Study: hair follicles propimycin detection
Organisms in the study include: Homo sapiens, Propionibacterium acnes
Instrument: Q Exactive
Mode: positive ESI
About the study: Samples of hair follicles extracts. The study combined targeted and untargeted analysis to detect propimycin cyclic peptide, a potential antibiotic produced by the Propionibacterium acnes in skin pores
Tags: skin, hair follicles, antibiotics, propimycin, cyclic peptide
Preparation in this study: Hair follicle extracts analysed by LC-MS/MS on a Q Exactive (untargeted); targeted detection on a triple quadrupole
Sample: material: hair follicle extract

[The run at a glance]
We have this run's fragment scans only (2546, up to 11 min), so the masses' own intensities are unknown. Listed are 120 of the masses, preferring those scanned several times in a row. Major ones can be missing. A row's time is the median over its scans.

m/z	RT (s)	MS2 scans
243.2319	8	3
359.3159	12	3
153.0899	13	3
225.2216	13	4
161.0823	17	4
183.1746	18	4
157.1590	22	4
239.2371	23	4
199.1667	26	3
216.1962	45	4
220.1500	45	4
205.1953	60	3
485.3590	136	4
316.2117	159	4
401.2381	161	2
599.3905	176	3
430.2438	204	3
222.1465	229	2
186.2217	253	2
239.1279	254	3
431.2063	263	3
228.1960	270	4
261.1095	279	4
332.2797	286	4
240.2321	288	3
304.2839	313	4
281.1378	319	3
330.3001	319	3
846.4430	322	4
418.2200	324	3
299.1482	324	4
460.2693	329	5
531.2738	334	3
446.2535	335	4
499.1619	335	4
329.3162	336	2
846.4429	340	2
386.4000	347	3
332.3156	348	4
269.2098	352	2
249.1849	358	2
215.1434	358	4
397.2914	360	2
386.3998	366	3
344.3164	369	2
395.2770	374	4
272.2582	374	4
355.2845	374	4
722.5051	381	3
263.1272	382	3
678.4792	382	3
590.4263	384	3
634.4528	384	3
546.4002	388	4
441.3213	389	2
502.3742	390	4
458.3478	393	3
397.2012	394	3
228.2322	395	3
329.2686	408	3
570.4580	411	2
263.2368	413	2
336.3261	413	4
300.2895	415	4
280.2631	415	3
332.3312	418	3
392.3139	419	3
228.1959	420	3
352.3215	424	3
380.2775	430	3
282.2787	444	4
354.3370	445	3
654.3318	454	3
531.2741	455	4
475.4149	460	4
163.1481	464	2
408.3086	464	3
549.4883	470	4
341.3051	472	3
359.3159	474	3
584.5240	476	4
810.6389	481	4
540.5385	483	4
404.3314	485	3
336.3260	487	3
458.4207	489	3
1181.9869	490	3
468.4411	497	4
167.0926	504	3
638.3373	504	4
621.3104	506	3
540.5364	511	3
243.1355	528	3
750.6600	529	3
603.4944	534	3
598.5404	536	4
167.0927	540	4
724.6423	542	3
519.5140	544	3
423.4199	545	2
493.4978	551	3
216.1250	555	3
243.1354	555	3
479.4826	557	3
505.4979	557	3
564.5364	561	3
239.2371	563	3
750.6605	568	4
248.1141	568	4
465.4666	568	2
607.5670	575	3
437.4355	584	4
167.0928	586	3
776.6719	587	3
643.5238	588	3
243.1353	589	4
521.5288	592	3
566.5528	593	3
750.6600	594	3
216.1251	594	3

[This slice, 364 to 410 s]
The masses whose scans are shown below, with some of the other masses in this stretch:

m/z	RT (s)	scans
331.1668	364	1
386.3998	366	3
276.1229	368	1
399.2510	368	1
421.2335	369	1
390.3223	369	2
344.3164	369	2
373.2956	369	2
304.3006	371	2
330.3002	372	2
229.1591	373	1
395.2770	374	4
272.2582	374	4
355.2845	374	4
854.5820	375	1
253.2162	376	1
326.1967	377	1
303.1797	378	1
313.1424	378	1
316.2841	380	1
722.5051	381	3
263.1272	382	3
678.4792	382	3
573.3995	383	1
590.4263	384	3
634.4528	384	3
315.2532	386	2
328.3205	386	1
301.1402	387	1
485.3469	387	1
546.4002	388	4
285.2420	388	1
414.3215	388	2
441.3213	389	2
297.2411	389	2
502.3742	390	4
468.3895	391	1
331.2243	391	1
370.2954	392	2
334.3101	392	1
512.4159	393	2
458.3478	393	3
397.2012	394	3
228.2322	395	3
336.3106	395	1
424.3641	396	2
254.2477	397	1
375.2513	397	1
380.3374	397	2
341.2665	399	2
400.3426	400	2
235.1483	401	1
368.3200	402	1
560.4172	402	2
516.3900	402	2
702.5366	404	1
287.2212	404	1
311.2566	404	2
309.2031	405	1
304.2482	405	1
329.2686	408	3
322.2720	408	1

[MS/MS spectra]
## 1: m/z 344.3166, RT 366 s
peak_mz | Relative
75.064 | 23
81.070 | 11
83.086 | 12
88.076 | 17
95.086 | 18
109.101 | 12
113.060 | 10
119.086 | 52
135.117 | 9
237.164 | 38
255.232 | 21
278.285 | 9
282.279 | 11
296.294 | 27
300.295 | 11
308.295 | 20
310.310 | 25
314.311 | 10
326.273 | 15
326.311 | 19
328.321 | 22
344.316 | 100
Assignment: The ion is C20H42NO3+.
Peaks: 344.316 = C20H42NO3+ precursor; 308.295 = C20H38NO+ (loss of 2 H2O); 296.294 = C19H38NO+ (loss of CH4O2); 282.279 = C18H36NO+ (loss of C2H6O2); 278.285 = C19H36N+; 255.232 = C16H31O2+ (loss of C4H11NO); 119.086 = C9H11+; 113.060 = C6H9O2+; 109.101 = C8H13+; 95.086 = C7H11+; 88.076 = C4H10NO+; 83.086 = C6H11+; 81.070 = C6H9+

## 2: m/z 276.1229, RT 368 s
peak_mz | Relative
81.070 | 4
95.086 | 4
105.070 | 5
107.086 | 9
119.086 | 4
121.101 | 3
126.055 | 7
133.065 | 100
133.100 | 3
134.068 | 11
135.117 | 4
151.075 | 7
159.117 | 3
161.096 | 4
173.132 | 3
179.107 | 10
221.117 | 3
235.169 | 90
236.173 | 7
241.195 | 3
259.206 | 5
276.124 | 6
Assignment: Best ion formula, uncertain: C15H18NO4+.
Peaks: 276.124 = C15H18NO4+ precursor; 179.107 = C11H15O2+ (loss of C4H3NO2); 151.075 = C9H11O2+ (loss of C6H7NO2); 133.065 = C9H9O+ (loss of C6H9NO3); 126.055 = C6H8NO2+ (loss of C9H10O2); 119.086 = C9H11+ (loss of C6H7NO4); 107.086 = C8H11+ (loss of C7H7NO4); 105.070 = C8H9+ (loss of C7H9NO4)

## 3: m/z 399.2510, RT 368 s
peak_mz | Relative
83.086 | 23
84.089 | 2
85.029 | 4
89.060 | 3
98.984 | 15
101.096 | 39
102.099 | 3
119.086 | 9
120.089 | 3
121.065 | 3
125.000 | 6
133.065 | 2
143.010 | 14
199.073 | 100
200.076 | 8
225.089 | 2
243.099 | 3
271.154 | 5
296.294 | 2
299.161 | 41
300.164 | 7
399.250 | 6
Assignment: C18H39O7P, [M+H]+: Tri(butoxyethyl)phosphate or an isomer (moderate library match). CCCCOCCOP(=O)(OCCOCCCC)OCCOCCCC. Belongs to Organic acids and derivatives / Organic phosphoric acids and derivatives.
Peaks: 399.250 = C18H40O7P+ precursor; 299.161 = C12H28O6P+ (loss of C6H12O); 243.099 = C8H20O6P+ (loss of C10H20O); 225.089 = C8H18O5P+ (loss of C10H22O2); 199.073 = C6H16O5P+; 143.010 = C2H8O5P+; 125.000 = C2H6O4P+; 101.096 = C6H13O+; 98.984 = H4O4P+; 83.086 = C6H11+

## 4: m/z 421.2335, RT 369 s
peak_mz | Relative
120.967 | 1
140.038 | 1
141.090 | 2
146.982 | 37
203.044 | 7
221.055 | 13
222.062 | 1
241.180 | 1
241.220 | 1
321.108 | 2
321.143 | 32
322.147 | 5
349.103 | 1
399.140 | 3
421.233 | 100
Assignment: Comes out with scan 3, and together they fit one molecule, C18H39O7P, as [M+H]+ there and [M+Na]+ here. The ion is then C18H39NaO7P+.
Chance of each structure for C18H39O7P [M+Na]+: Tri(butoxyethyl)phosphate, CCCCOCCOP(=O)(OCCOCCCC)OCCOCCCC (17%); other (83%)
Peaks: 421.233 = C18H39NaO7P+ precursor; 321.143 = C12H27NaO6P+ (loss of C6H12O); 321.108 = C11H23NaO7P+ (loss of C7H16); 221.055 = C6H15NaO5P+; 203.044 = C6H13NaO4P+; 146.982 = C2H5NaO4P+; 141.090 = C8H13O2+

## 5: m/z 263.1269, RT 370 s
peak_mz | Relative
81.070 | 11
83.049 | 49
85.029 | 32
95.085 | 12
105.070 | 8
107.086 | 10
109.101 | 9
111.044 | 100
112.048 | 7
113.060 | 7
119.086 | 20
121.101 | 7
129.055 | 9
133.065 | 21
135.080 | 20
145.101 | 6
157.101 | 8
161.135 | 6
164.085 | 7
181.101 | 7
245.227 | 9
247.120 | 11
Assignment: The ion is C15H19O4+.
Peaks: 181.101 = C14H13+; 157.101 = C12H13+ (loss of C3H6O4); 145.101 = C11H13+ (loss of C4H6O4); 135.080 = C9H11O+ (loss of C6H8O3); 133.065 = C9H9O+ (loss of C6H10O3); 129.055 = C6H9O3+ (loss of C9H10O); 119.086 = C9H11+ (loss of C6H8O4); 113.060 = C6H9O2+ (loss of C9H10O2); 111.044 = C6H7O2+ (loss of C9H12O2); 109.101 = C8H13+ (loss of C7H6O4); 107.086 = C8H11+ (loss of C7H8O4); 105.070 = C8H9+ (loss of C7H10O4); 95.085 = C7H11+ (loss of C8H8O4); 85.029 = C4H5O2+ (loss of C11H14O2); 83.049 = C5H7O+ (loss of C10H12O3); 81.070 = C6H9+ (loss of C9H10O4)

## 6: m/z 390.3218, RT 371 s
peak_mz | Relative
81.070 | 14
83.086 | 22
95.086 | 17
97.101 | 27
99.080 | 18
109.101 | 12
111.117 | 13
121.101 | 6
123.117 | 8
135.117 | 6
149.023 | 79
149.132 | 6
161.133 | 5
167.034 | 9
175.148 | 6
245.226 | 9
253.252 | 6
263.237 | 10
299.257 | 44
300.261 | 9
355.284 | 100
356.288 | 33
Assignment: C21H44NO5+; most likely C21H40O5 as [M+NH4]+. No structure assigned.
Peaks: 355.284 = C21H39O4+ (loss of H2O + NH3); 299.257 = C18H35O3+ (loss of C3H9NO2); 263.237 = C18H31O+; 253.252 = C17H33O+ (loss of C4H11NO4); 245.226 = C18H29+; 175.148 = C13H19+; 161.133 = C12H17+; 149.132 = C11H17+; 111.117 = C8H15+; 109.101 = C8H13+; 99.080 = C6H11O+; 97.101 = C7H13+; 95.086 = C7H11+; 83.086 = C6H11+; 81.070 = C6H9+

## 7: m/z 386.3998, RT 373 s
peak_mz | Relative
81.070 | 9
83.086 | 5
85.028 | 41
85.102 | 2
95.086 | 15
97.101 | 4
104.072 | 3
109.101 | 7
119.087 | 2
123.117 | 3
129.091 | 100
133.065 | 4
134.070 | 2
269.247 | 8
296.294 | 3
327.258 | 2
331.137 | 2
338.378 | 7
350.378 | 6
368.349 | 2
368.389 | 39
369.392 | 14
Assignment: C24H52NO2+; most likely C24H51NO2 as [M+H]+. No structure assigned.
Peaks: 368.389 = C24H50NO+ (loss of H2O); 350.378 = C24H48N+ (loss of 2 H2O); 338.378 = C23H48N+ (loss of CH4O2); 129.091 = C7H13O2+; 109.101 = C8H13+; 97.101 = C7H13+; 95.086 = C7H11+; 83.086 = C6H11+; 81.070 = C6H9+

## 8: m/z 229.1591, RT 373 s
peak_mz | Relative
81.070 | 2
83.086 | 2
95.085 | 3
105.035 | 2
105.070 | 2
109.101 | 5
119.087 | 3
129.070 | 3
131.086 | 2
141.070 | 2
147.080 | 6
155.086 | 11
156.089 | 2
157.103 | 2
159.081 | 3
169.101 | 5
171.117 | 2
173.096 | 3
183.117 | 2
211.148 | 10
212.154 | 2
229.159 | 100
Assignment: The ion is C16H21O+.
Peaks: 229.159 = C16H21O+ precursor; 211.148 = C16H19+ (loss of H2O); 183.117 = C14H15+ (loss of C2H6O); 173.096 = C12H13O+ (loss of C4H8); 171.117 = C13H15+ (loss of C3H6O); 169.101 = C13H13+ (loss of C3H8O); 159.081 = C11H11O+ (loss of C5H10); 155.086 = C12H11+ (loss of C4H10O); 147.080 = C10H11O+ (loss of C6H10); 141.070 = C11H9+ (loss of C5H12O); 131.086 = C10H11+ (loss of C6H10O); 129.070 = C10H9+ (loss of C6H12O); 109.101 = C8H13+ (loss of C8H8O); 105.070 = C8H9+ (loss of C8H12O); 95.085 = C7H11+ (loss of C9H10O); 83.086 = C6H11+ (loss of C10H10O); 81.070 = C6H9+ (loss of C10H12O)

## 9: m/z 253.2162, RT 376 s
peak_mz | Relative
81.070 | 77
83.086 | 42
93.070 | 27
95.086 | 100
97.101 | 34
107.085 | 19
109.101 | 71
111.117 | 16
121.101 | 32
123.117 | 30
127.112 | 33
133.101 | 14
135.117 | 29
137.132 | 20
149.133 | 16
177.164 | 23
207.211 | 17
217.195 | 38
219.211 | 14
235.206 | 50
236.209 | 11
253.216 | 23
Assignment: The ion is C16H29O2+.
Peaks: 253.216 = C16H29O2+ precursor; 235.206 = C16H27O+ (loss of H2O); 217.195 = C16H25+ (loss of 2 H2O); 207.211 = C15H27+ (loss of CH2O2); 177.164 = C13H21+ (loss of C3H8O2); 149.133 = C11H17+ (loss of C5H12O2); 137.132 = C10H17+ (loss of C6H12O2); 133.101 = C10H13+; 127.112 = C8H15O+ (loss of C8H14O); 111.117 = C8H15+ (loss of C8H14O2); 109.101 = C8H13+ (loss of C8H16O2); 107.085 = C8H11+ (loss of C8H18O2); 97.101 = C7H13+ (loss of C9H16O2); 95.086 = C7H11+ (loss of C9H18O2); 93.070 = C7H9+ (loss of C9H20O2); 83.086 = C6H11+ (loss of C10H18O2); 81.070 = C6H9+ (loss of C10H20O2)

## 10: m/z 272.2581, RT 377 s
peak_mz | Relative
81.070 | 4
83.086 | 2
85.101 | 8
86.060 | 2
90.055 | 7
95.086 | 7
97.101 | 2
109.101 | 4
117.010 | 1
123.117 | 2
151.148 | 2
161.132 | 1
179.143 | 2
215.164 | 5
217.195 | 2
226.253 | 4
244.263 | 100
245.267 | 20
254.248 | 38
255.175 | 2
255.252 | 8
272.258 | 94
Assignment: The ion is C16H34NO2+.
Peaks: 272.258 = C16H34NO2+ precursor; 254.248 = C16H32NO+ (loss of H2O); 244.263 = C15H34NO+ (loss of CO); 226.253 = C15H32N+ (loss of CH2O2); 95.086 = C7H11+; 90.055 = C3H8NO2+ (loss of C13H26); 85.101 = C6H13+ (loss of C10H21NO2)

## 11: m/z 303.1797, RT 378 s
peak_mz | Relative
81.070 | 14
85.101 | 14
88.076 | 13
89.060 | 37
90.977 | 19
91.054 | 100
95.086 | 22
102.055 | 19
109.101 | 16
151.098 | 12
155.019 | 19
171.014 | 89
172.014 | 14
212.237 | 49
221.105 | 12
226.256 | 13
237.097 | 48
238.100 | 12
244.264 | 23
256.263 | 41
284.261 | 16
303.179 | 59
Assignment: Best ion formula, uncertain: C15H27O6+. Some main peaks are unassigned, so the spectrum may be mixed.

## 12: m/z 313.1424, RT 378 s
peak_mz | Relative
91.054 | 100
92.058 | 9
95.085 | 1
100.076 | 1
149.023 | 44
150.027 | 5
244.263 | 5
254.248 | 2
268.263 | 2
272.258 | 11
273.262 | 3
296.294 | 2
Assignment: Benzyl butyl phthalate, CCCCOC(=O)c1ccccc1C(=O)OCc1ccccc1 or a close isomer (C19H20O4, [M+H]+). Likely class: Benzene and substituted derivatives.
Peaks: 149.023 = C8H5O3+ (loss of C11H16O); 91.054 = C7H7+

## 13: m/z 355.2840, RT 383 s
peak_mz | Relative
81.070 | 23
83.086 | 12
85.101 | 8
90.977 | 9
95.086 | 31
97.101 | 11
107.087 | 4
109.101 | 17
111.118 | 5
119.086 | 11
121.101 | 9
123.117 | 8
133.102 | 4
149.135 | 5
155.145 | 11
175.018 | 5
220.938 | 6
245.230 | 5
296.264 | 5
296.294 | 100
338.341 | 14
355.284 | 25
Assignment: The ion is C21H39O4+.

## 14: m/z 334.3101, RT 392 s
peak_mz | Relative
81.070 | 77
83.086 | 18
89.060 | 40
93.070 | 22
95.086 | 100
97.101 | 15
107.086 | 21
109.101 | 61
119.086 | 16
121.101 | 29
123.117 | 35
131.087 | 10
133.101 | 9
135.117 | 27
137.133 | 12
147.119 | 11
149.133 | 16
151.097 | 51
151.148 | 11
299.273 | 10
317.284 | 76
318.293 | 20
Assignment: Best ion formula, uncertain: C22H40NO+.
Peaks: 318.293 = C22H38O+•; 317.284 = C22H37O+ (loss of NH3); 299.273 = C22H35+ (loss of H2O + NH3); 151.148 = C11H19+ (loss of C11H21NO); 149.133 = C11H17+ (loss of C11H23NO); 137.133 = C10H17+ (loss of C12H23NO); 133.101 = C10H13+; 119.086 = C9H11+; 109.101 = C8H13+; 107.086 = C8H11+; 97.101 = C7H13+; 95.086 = C7H11+; 93.070 = C7H9+; 83.086 = C6H11+; 81.070 = C6H9+

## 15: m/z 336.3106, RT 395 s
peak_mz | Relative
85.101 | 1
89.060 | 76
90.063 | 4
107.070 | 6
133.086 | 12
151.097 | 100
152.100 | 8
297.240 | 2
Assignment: Likely Triethylene Glycol Monododecyl Ether, CCCCCCCCCCCCOCCOCCOCCO or a close isomer (C18H38O4, [M+NH4]+). Likely class: Organooxygen compounds.
Peaks: 151.097 = C6H15O4+ (loss of C12H27N); 107.070 = C4H11O3+

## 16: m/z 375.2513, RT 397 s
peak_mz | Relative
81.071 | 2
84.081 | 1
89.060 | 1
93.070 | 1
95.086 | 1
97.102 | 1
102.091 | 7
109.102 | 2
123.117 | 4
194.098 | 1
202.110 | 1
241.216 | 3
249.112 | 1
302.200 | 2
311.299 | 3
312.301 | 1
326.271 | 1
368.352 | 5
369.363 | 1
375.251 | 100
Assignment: Small ions: 109.102 C8H13+, 97.102 C7H13+, 95.086 C7H11+, 93.070 C7H9+, 89.060 C4H9O2+, 84.081 C5H10N+, 81.071 C6H9+. Formula: undetermined. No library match.

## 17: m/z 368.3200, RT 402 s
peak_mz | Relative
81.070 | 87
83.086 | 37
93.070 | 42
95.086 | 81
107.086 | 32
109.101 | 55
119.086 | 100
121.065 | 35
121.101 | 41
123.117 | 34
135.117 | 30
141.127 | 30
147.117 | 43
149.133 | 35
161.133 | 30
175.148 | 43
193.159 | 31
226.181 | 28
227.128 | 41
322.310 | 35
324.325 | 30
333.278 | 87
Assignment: Small ions: 161.133 C12H17+, 149.133 C11H17+, 147.117 C11H15+, 119.086 C9H11+, 109.101 C8H13+, 107.086 C8H11+, 95.086 C7H11+, 93.070 C7H9+, 83.086 C6H11+, 81.070 C6H9+. Formula: undetermined. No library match.

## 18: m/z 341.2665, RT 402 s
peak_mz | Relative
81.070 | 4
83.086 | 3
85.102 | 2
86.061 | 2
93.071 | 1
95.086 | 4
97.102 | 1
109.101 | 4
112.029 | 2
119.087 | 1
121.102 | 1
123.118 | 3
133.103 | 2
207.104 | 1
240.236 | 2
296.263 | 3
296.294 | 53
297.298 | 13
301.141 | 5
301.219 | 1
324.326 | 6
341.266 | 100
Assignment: Elutes with scan 15, and the two masses fit one molecule, C18H38O4, as [M+NH4]+ there and [M+Na]+ here. So this ion is probably C18H38NaO4+.

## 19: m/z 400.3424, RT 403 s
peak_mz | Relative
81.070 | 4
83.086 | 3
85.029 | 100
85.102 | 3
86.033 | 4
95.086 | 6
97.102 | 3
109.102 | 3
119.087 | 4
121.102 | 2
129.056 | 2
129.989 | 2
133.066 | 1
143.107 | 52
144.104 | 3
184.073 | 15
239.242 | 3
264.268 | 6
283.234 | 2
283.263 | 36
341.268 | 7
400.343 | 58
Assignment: The ion is C23H46NO4+.
Peaks: 400.343 = C23H46NO4+ precursor; 341.268 = C20H37O4+ (loss of C3H9N); 283.263 = C18H35O2+ (loss of C5H11NO2); 264.268 = C18H34N+ (loss of C5H12O4); 143.107 = C8H15O2+; 95.086 = C7H11+; 85.029 = C4H5O2+; 81.070 = C6H9+

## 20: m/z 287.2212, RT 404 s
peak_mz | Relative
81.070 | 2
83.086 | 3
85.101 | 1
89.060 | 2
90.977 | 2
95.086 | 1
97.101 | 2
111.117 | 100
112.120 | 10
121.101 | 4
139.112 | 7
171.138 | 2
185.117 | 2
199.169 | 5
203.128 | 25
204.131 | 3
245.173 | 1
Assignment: C16H31O4+; most likely C16H30O4 as [M+H]+. No structure assigned.
Peaks: 203.128 = C10H19O4+ (loss of C6H12); 199.169 = C12H23O2+ (loss of C4H8O2); 139.112 = C9H15O+ (loss of C7H16O3); 111.117 = C8H15+ (loss of C8H16O4)

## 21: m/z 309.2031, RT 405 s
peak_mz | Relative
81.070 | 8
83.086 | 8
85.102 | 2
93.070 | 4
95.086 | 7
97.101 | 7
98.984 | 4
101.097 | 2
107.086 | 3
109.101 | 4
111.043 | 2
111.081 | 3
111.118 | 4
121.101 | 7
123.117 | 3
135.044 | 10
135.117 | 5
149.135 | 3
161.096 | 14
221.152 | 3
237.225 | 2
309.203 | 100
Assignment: Comes out with scan 20, and the two masses fit one molecule, C16H30O4, as [M+H]+ there and [M+Na]+ here. That would make the ion C16H30NaO4+.
Peaks: 309.203 = C16H30NaO4+ precursor; 221.152 = C12H22NaO2+ (loss of C4H8O2); 161.096 = C11H13O+; 111.081 = C7H11O+ (loss of C9H19NaO3); 109.101 = C8H13+; 107.086 = C8H11+; 101.097 = C6H13O+; 97.101 = C7H13+; 95.086 = C7H11+; 93.070 = C7H9+; 85.102 = C6H13+; 83.086 = C6H11+; 81.070 = C6H9+

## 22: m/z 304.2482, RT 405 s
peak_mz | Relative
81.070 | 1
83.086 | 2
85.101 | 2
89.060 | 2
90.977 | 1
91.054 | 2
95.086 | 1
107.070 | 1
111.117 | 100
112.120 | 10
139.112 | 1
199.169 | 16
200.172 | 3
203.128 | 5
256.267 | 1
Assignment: Elutes with scan 20, and together they fit one molecule, C16H30O4, as [M+H]+ there and [M+NH4]+ here. [M+NH4]+ of C16H30O4, probably 2,2,4-Trimethyl-1,3-pentadienol diisobutyrate, CC(C)C(=O)OCC(C)(C)C(OC(=O)C(C)C)C(C)C. Likely class: Carboxylic acids and derivatives.
Chance of each structure for C16H30O4 [M+NH4]+: 2,2,4-Trimethyl-1,3-pentadienol diisobutyrate, CC(C)C(=O)OCC(C)(C)C(OC(=O)C(C)C)C(C)C (84%); (3-butanoyloxy-2,2,4-trimethylpentyl) butanoate, CCCC(=O)OCC(C)(C)C(OC(=O)CCC)C(C)C (4%); other (12%)
Peaks: 203.128 = C10H19O4+ (loss of C6H15N); 199.169 = C12H23O2+ (loss of C4H11NO2); 111.117 = C8H15+ (loss of C8H19NO4)

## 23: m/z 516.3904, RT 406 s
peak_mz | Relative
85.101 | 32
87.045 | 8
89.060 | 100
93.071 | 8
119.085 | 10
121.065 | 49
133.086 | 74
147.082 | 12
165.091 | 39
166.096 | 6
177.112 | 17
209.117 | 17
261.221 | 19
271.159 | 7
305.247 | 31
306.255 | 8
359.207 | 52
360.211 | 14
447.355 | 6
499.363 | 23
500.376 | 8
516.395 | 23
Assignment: Tentatively CCCCCCCCCCc1ccc(OCCOCCOCCOCCOCCOCCO)cc1 or a related isomer (C28H50O7, [M+NH4]+).
Chance of each structure for C28H50O7 [M+NH4]+: CCCCCCCCCCc1ccc(OCCOCCOCCOCCOCCOCCO)cc1 (30%); CCCCCCCC(C)(C)c1ccc(OCCOCCOCCOCCOCCOCCO)cc1 (in silico) (3%); other (67%)
Peaks: 516.395 = C28H54NO7+ precursor; 499.363 = C28H51O7+ (loss of NH3); 359.207 = C18H31O7+ (loss of C10H23N); 261.221 = C18H29O+; 209.117 = C12H17O3+; 165.091 = C10H13O2+; 121.065 = C8H9O+; 119.085 = C9H11+; 93.071 = C7H9+; 87.045 = C4H7O2+; 85.101 = C6H13+

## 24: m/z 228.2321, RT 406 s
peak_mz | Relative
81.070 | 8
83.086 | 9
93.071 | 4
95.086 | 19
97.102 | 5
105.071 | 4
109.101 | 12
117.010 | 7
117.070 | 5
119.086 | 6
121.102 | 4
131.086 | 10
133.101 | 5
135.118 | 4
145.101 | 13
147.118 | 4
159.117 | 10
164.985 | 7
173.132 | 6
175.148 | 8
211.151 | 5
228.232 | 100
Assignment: Best ion formula, uncertain: C14H30NO+.

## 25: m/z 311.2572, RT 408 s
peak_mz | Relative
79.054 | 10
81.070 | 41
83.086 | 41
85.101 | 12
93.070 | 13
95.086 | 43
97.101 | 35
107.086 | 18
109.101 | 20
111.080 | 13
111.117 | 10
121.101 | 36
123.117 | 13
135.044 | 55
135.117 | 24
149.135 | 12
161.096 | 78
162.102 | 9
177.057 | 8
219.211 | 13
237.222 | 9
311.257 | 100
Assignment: Probably MG 16:1, C19H36O4, as [M+H-H2O]+.
Peaks: 311.257 = C19H35O3+ precursor; 237.222 = C16H29O+ (loss of C3H6O2); 219.211 = C16H27+ (loss of C3H8O3); 161.096 = C11H13O+; 111.117 = C8H15+; 111.080 = C7H11O+; 109.101 = C8H13+; 107.086 = C8H11+; 97.101 = C7H13+; 95.086 = C7H11+; 93.070 = C7H9+; 85.101 = C6H13+; 83.086 = C6H11+; 81.070 = C6H9+; 79.054 = C6H7+

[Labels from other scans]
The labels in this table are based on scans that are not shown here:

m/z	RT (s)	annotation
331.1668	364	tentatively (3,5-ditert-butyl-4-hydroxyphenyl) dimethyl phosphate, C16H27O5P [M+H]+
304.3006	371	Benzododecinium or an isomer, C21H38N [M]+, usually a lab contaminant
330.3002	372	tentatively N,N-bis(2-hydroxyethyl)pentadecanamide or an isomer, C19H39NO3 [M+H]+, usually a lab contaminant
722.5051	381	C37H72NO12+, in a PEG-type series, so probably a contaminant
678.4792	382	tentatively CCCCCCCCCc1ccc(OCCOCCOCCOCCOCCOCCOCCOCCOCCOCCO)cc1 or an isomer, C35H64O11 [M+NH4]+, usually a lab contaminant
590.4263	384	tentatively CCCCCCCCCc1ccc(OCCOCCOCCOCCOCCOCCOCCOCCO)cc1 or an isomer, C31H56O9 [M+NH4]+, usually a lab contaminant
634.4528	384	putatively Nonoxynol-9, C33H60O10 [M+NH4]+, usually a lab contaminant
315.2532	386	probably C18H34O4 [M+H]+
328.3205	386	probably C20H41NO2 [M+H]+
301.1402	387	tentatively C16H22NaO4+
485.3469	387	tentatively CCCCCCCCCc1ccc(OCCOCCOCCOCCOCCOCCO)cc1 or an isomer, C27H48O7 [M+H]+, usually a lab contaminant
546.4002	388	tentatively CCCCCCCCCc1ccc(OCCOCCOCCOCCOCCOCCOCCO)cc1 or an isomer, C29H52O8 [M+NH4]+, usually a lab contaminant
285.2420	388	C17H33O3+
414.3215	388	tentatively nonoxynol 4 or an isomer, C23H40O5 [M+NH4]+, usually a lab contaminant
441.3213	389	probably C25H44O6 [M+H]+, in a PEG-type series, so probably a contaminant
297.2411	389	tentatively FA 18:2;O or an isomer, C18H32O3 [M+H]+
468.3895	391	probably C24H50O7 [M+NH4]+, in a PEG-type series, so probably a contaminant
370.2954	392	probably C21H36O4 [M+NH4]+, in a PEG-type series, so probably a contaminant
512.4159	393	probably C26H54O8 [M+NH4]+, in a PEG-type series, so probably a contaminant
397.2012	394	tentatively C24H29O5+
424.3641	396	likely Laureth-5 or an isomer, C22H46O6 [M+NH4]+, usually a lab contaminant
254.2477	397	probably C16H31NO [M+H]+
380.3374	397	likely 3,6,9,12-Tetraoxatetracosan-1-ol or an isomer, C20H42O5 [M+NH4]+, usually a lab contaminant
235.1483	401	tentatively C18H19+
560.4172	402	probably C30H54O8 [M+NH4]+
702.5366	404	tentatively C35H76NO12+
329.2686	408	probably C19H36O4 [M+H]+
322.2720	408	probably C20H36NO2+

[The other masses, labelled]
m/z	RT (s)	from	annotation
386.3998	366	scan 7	probably C24H51NO2 [M+H]+
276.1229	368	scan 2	tentatively C15H18NO4+
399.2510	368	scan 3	tentatively Tri(butoxyethyl)phosphate or an isomer, C18H39O7P [M+H]+, usually a lab contaminant
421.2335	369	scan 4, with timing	probably [M+Na]+ of the molecule that gives 399.2510 (tentatively Tri(butoxyethyl)phosphate or an isomer), usually a lab contaminant
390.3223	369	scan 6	probably C21H40O5 [M+NH4]+
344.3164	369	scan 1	C20H42NO3+
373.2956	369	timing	probably [M+H]+ of the molecule that gives 390.3223 (C21H40O5)
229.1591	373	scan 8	C16H21O+
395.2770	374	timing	probably [M+Na]+ of the molecule that gives 390.3223 (C21H40O5)
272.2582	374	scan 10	C16H34NO2+
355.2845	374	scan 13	probably C21H39O4+
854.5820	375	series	probably a PEG-type polymer or detergent, in a series with steps of C2H4O
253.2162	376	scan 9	C16H29O2+
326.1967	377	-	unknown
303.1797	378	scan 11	tentatively C15H27O6+ (the spectrum may be mixed)
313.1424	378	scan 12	Benzyl butyl phthalate or an isomer, C19H20O4 [M+H]+, usually a lab contaminant
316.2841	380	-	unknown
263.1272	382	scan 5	C15H19O4+
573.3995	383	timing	probably [M+H]+ of the molecule that gives 590.4263 (tentatively CCCCCCCCCc1ccc(OCCOCCOCCOCCOCCOCCOCCOCCO)cc1 or an isomer), usually a lab contaminant
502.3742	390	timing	probably [M+NH4]+ of the molecule that gives 485.3469 (tentatively CCCCCCCCCc1ccc(OCCOCCOCCOCCOCCOCCO)cc1 or an isomer), usually a lab contaminant
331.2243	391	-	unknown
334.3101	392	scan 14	tentatively C22H40NO+
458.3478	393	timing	probably [M+NH4]+ of the molecule that gives 441.3213 (C25H44O6), in a PEG-type series, so probably a contaminant
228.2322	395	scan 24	tentatively C14H30NO+
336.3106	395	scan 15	likely Triethylene Glycol Monododecyl Ether or an isomer, C18H38O4 [M+NH4]+, usually a lab contaminant
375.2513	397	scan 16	unknown
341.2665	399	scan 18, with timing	probably [M+Na]+ of the molecule that gives 336.3106 (likely Triethylene Glycol Monododecyl Ether or an isomer), usually a lab contaminant
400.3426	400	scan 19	C23H46NO4+
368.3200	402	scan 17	unknown
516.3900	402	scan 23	tentatively CCCCCCCCCCc1ccc(OCCOCCOCCOCCOCCOCCO)cc1 or an isomer, C28H50O7 [M+NH4]+, usually a lab contaminant
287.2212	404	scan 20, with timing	probably [M+H]+ of the molecule that gives 304.2482 (C16H30O4), usually a lab contaminant
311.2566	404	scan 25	likely MG 16:1, C19H36O4 [M+H-H2O]+
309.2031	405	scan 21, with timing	probably [M+Na]+ of the molecule that gives 304.2482 (C16H30O4), usually a lab contaminant
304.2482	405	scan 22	likely 2,2,4-Trimethyl-1,3-pentadienol diisobutyrate, C16H30O4 [M+NH4]+, usually a lab contaminant

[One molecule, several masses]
- At 368 s, 2 masses probably come from one molecule, tentatively Tri(butoxyethyl)phosphate or an isomer (C18H39O7P), usually a lab contaminant: 399.2510 [M+H]+ and 421.2335 [M+Na]+.
- At 369 s, 3 masses probably come from one molecule, C21H40O5: 390.3223 [M+NH4]+, 373.2956 [M+H]+ and 395.2770 [M+Na]+.
- At 384 s, 2 masses probably come from one molecule, tentatively CCCCCCCCCc1ccc(OCCOCCOCCOCCOCCOCCOCCOCCO)cc1 or an isomer (C31H56O9), usually a lab contaminant: 590.4263 [M+NH4]+ and 573.3995 [M+H]+.
- At 387 s, 2 masses probably come from one molecule, tentatively CCCCCCCCCc1ccc(OCCOCCOCCOCCOCCOCCO)cc1 or an isomer (C27H48O7), usually a lab contaminant: 485.3469 [M+H]+ and 502.3742 [M+NH4]+.
- At 389 s, 2 masses probably come from one molecule, C25H44O6, in a PEG-type series, so probably a contaminant: 441.3213 [M+H]+ and 458.3478 [M+NH4]+.
- At 395 s, 2 masses probably come from one molecule, likely Triethylene Glycol Monododecyl Ether or an isomer (C18H38O4), usually a lab contaminant: 336.3106 [M+NH4]+ and 341.2665 [M+Na]+.
- At 405 s, 3 masses probably come from one molecule, likely 2,2,4-Trimethyl-1,3-pentadienol diisobutyrate (C16H30O4), usually a lab contaminant: 304.2482 [M+NH4]+, 287.2212 [M+H]+ and 309.2031 [M+Na]+.